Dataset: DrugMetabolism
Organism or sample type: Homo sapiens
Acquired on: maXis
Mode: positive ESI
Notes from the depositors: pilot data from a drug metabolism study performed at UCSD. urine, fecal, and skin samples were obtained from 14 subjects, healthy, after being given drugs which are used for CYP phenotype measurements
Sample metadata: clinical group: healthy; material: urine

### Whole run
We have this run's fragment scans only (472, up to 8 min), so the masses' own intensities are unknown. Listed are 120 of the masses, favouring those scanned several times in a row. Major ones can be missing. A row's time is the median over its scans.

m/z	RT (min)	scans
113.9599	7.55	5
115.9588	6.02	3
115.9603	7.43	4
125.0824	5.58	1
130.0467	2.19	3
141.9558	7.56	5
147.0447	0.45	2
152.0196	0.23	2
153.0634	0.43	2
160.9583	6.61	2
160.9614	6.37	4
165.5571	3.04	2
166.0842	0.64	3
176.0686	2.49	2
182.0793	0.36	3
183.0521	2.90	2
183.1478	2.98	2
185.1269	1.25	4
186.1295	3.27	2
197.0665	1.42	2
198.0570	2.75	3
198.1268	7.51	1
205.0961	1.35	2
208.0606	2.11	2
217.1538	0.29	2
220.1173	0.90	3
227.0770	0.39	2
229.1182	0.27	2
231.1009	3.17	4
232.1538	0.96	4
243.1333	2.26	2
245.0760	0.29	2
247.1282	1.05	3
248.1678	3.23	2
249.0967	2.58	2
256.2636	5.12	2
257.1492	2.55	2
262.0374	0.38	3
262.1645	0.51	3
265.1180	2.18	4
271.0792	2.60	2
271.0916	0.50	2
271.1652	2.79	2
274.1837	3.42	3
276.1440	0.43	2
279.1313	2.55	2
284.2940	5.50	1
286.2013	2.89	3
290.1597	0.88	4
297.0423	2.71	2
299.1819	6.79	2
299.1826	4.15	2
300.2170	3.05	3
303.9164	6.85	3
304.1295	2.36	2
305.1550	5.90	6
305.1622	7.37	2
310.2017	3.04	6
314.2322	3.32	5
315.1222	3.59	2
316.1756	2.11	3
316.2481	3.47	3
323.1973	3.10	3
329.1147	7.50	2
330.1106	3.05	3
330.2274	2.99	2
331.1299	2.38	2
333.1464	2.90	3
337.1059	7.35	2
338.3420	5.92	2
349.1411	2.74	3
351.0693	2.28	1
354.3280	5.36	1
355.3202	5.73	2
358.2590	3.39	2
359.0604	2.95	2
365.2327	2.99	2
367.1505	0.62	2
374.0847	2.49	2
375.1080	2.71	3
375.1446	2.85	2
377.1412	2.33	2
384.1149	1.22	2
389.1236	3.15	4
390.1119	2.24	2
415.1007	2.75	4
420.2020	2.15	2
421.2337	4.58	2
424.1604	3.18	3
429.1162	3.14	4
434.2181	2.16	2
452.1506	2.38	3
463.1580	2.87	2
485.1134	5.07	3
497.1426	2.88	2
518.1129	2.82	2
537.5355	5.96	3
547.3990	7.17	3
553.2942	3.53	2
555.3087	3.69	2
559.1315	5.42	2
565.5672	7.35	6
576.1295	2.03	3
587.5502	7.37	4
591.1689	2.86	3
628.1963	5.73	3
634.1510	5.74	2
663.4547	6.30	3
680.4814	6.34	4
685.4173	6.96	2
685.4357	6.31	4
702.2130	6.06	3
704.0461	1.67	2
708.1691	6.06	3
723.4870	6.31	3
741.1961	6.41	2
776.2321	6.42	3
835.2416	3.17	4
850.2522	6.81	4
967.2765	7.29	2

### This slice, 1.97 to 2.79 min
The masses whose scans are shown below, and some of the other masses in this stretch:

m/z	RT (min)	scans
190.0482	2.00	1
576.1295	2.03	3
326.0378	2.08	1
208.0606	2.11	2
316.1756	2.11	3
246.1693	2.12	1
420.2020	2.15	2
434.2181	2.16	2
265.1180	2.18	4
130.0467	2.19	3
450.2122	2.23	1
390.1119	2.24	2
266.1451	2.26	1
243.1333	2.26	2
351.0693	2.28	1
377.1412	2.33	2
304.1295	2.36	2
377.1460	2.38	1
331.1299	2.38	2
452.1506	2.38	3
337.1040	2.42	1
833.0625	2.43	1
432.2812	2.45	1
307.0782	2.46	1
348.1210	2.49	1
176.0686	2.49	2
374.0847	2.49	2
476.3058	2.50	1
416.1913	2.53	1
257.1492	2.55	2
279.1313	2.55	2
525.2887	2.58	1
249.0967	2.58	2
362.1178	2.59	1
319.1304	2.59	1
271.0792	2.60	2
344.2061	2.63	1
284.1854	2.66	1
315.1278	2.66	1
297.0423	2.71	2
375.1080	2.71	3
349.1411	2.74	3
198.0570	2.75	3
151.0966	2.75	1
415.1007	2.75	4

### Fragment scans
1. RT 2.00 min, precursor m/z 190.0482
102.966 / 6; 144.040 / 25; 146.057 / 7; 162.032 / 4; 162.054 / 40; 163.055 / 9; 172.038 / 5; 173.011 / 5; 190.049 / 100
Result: Composition C10H8NO3+; not identified further. This scan alone may not settle the call.

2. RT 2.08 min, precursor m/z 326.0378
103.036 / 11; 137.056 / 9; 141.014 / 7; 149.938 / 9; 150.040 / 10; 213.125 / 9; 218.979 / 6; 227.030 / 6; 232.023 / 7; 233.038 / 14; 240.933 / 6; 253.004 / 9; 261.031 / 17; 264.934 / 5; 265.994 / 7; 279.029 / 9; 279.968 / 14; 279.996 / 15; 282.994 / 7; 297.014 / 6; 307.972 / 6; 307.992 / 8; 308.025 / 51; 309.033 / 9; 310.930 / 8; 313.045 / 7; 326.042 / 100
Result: Precursor loses H2O to 308.025, C2H6O to 279.996.

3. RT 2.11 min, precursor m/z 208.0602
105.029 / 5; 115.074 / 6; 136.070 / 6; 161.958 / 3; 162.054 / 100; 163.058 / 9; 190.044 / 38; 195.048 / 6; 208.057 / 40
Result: Ion C10H10NO4+, likely [M+H]+ of C10H9NO4; structure open. This scan alone may not settle the call.
Annotated peaks: 162.054 C9H8NO2+ (CH2O2 lost); 208.057 C10H10NO4+ precursor

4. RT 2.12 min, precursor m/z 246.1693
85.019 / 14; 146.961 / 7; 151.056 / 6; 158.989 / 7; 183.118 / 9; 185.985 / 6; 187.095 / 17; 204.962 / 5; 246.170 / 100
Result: Composition C12H24NO4+; not identified further. This scan alone may not settle the call.

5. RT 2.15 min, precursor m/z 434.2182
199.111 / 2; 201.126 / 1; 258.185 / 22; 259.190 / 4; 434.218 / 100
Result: [M+H]+ of C23H31NO7; a weak lead is dextrorphan O-glucuronide, CN1CCC23CCCCC2C1Cc1ccc(OC2OC(C(=O)O)C(O)C(O)C2O)cc13 or something close to it. Likely class: Morphinans.
Annotated peaks: 199.111 C14H15O+; 201.126 C14H17O+; 258.185 C17H24NO+; 434.218 C23H32NO7+ precursor

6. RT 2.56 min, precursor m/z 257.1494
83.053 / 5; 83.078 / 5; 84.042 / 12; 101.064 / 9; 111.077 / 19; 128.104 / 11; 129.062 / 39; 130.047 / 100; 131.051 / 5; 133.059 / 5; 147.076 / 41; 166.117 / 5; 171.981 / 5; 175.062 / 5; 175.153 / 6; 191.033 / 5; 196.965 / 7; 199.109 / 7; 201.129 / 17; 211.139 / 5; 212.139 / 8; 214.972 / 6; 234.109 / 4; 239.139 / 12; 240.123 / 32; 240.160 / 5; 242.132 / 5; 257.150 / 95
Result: Ion C12H21N2O4+, likely [M+H]+ of C12H20N2O4; structure open.

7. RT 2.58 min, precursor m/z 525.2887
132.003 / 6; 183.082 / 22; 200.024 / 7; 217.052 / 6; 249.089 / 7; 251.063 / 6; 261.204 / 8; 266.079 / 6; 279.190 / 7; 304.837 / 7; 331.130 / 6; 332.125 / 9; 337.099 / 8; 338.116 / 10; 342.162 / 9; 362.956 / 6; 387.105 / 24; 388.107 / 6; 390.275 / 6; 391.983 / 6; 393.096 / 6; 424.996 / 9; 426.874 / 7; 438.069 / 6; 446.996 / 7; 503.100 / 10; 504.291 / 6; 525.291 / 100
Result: Ion formula probably C22H46NaO12+. This ion alone may not settle the call.

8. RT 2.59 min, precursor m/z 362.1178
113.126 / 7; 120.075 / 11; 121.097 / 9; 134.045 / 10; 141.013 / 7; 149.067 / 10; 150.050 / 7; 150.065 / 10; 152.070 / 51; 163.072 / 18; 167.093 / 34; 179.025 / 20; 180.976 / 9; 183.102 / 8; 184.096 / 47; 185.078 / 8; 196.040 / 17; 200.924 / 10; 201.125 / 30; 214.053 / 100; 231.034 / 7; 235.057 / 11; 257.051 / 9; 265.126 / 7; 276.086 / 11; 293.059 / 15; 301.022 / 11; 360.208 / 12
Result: [M+H]+ of C17H19N3O4S, probably 5-hydroxyomeprazole, COc1ccc2nc([S+]([O-])Cc3ncc(CO)c(OC)c3C)[nH]c2c1. Likely class: Benzimidazoles.
Chance of each structure for C17H19N3O4S [M+H]+: 5-hydroxyomeprazole, COc1ccc2nc([S+]([O-])Cc3ncc(CO)c(OC)c3C)[nH]c2c1, p=80%; COc1ccc2nc([S+]([O-])Cc3c(C)c(OC)c(C)c[n+]3[O-])[nH]c2c1, p=12%; none of these, p=8%
Annotated peaks: 120.075 C3H10N3O2+; 121.097 C4H13N2O2+; 134.045 C4H8NO4+; 141.013 C5H5N2OS+; 150.050 C3H8N3O4+; 150.065 C7H8N3O+; 152.070 C8H10NO2+; 163.072 C5H11N2O4+; 183.102 C10H15O3+; 184.096 C9H14NO3+; 201.125 C14H17O+; 214.053 C9H12NO3S+; 235.057 C16H11S+; 293.059 C13H13N2O4S+ (C4H7N lost)

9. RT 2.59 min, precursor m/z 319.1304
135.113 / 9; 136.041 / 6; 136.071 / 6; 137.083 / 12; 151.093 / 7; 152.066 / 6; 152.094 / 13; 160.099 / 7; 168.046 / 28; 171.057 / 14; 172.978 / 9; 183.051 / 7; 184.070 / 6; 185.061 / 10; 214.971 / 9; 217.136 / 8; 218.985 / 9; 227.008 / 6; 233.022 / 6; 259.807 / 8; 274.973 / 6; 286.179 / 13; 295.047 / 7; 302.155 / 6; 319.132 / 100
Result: Composition C19H20NaO3+; not identified further. This ion alone may not settle the call.

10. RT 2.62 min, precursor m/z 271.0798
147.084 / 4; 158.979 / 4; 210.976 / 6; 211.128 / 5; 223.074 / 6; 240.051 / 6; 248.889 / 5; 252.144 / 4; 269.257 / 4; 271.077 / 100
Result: Ion formula probably C10H16NaO7+. This scan alone may not settle the call.

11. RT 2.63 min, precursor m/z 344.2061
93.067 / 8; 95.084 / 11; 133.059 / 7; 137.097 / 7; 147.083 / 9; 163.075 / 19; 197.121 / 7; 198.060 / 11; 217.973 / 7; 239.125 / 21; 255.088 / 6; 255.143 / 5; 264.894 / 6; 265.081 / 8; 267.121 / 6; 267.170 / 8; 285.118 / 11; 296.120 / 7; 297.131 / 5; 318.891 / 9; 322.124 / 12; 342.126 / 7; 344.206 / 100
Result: Composition C17H30NO6+; not identified further. This scan alone may not settle the call.

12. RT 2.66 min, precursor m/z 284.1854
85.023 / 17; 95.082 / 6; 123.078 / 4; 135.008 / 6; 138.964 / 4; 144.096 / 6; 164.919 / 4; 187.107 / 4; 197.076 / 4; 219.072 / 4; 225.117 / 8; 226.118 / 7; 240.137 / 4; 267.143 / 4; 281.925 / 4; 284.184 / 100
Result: Ion formula probably C15H26NO4+. This scan alone may not settle the call.

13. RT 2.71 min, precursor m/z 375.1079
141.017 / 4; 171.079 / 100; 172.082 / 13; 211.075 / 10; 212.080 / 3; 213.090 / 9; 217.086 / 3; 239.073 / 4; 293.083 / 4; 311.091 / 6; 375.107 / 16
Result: Ion formula probably C19H19O8+.
Annotated peaks: 171.079 C12H11O+; 211.075 C14H11O2+; 213.090 C14H13O2+; 293.083 C18H13O4+; 311.091 C18H15O5+ (CH2O2 + H2O lost); 375.107 C19H19O8+ precursor

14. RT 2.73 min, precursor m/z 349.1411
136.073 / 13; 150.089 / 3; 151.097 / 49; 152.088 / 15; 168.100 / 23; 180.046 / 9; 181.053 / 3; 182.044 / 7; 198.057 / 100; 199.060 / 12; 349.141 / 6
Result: Ion formula probably C20H22NaO4+. This ion alone may not settle the call. Some main peaks are unassigned, so the spectrum may be mixed.

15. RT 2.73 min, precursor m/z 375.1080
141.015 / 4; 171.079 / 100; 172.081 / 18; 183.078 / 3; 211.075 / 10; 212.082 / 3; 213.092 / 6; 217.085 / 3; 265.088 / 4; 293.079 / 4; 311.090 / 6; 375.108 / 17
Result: Ion formula probably C19H19O8+.
Annotated peaks: 171.079 C12H11O+; 211.075 C14H11O2+; 213.092 C14H13O2+; 311.090 C18H15O5+ (CH2O2 + H2O lost); 375.108 C19H19O8+ precursor

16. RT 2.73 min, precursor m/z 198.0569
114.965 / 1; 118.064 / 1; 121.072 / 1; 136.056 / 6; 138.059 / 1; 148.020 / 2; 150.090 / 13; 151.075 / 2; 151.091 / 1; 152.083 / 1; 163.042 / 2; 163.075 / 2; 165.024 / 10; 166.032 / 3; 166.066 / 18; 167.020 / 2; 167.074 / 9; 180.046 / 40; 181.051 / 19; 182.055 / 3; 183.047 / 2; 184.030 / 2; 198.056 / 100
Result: Ion formula probably C9H12NO2S+.
Annotated peaks: 148.020 C8H6NS+; 150.090 C9H12NO+ (OS lost); 166.032 C8H8NOS+ (CH4O lost); 180.046 C9H10NOS+ (H2O lost); 198.056 C9H12NO2S+ precursor

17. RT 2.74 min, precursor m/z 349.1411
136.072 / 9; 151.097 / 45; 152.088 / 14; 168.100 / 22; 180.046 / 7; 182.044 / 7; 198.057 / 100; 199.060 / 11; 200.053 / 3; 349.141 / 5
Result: Ion formula probably C20H22NaO4+. This ion alone may not settle the call. Some main peaks are unassigned, so the spectrum may be mixed.

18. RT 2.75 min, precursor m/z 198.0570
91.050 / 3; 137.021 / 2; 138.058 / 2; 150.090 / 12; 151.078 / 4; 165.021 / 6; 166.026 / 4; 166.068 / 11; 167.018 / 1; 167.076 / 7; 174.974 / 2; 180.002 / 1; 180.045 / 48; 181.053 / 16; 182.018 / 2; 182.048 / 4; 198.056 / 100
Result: Composition C9H12NO2S+; not identified further. This scan alone may not settle the call.

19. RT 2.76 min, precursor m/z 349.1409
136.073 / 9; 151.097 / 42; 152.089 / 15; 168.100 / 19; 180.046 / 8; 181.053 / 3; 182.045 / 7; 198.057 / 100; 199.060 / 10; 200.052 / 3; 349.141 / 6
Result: Ion formula probably C20H22NaO4+. This ion alone may not settle the call. Some main peaks are unassigned, so the spectrum may be mixed.

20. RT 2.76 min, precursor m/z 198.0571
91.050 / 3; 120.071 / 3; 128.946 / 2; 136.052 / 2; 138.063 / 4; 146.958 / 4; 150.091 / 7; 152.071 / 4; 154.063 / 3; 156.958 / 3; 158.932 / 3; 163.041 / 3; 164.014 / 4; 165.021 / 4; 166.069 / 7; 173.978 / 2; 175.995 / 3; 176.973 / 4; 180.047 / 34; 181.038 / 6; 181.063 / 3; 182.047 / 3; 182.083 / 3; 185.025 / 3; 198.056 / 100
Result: Ion C9H12NO2S+, likely [M+H]+ of C9H11NO2S; structure open. This scan alone may not settle the call.
Annotated peaks: 150.091 C9H12NO+ (OS lost); 152.071 C8H10NO2+ (CH2S lost); 164.014 C8H6NOS+; 180.047 C9H10NOS+ (H2O lost); 198.056 C9H12NO2S+ precursor

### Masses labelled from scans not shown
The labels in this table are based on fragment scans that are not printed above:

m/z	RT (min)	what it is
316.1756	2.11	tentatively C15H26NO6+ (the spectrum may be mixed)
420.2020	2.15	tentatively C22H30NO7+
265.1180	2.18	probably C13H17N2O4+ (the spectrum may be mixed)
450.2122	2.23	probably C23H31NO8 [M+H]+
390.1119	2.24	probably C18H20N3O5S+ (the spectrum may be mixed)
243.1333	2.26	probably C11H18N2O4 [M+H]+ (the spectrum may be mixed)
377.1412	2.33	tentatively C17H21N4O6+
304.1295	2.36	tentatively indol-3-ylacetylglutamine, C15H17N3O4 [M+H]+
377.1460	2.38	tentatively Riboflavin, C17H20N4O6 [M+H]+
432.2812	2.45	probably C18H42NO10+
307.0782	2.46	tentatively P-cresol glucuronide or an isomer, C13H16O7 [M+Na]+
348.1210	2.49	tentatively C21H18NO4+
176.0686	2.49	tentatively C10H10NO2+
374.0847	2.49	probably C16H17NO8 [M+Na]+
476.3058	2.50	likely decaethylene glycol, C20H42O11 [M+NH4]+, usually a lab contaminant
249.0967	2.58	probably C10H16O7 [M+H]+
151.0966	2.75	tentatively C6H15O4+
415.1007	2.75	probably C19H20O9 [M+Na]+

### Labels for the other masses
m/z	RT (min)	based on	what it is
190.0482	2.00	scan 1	probably C10H8NO3+
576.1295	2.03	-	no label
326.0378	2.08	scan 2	no label
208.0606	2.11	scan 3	probably C10H9NO4 [M+H]+
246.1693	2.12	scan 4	probably C12H24NO4+
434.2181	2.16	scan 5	tentatively dextrorphan O-glucuronide or an isomer, C23H31NO7 [M+H]+
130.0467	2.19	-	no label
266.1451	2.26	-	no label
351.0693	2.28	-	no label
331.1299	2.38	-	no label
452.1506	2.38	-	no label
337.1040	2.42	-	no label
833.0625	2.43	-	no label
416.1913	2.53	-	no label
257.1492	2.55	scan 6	probably C12H20N2O4 [M+H]+
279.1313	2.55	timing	probably [M+Na]+ of the molecule that gives 257.1492 (C12H20N2O4)
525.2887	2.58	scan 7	tentatively C22H46NaO12+
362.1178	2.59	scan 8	likely 5-hydroxyomeprazole, C17H19N3O4S [M+H]+
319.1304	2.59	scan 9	probably C19H20NaO3+
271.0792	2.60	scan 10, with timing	probably [M+Na]+ of the molecule that gives 249.0967 (C10H16O7)
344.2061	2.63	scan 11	probably C17H30NO6+
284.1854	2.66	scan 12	tentatively C15H26NO4+
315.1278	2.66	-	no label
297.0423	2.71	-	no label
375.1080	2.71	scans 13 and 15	tentatively C19H19O8+
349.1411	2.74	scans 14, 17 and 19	tentatively C20H22NaO4+ (the spectrum may be mixed)
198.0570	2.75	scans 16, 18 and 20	probably C9H11NO2S [M+H]+

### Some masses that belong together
- At 2.55 min, 2 masses probably come from one molecule, C12H20N2O4: 257.1492 [M+H]+ and 279.1313 [M+Na]+.
- At 2.58 min, 2 masses probably come from one molecule, C10H16O7: 249.0967 [M+H]+ and 271.0792 [M+Na]+.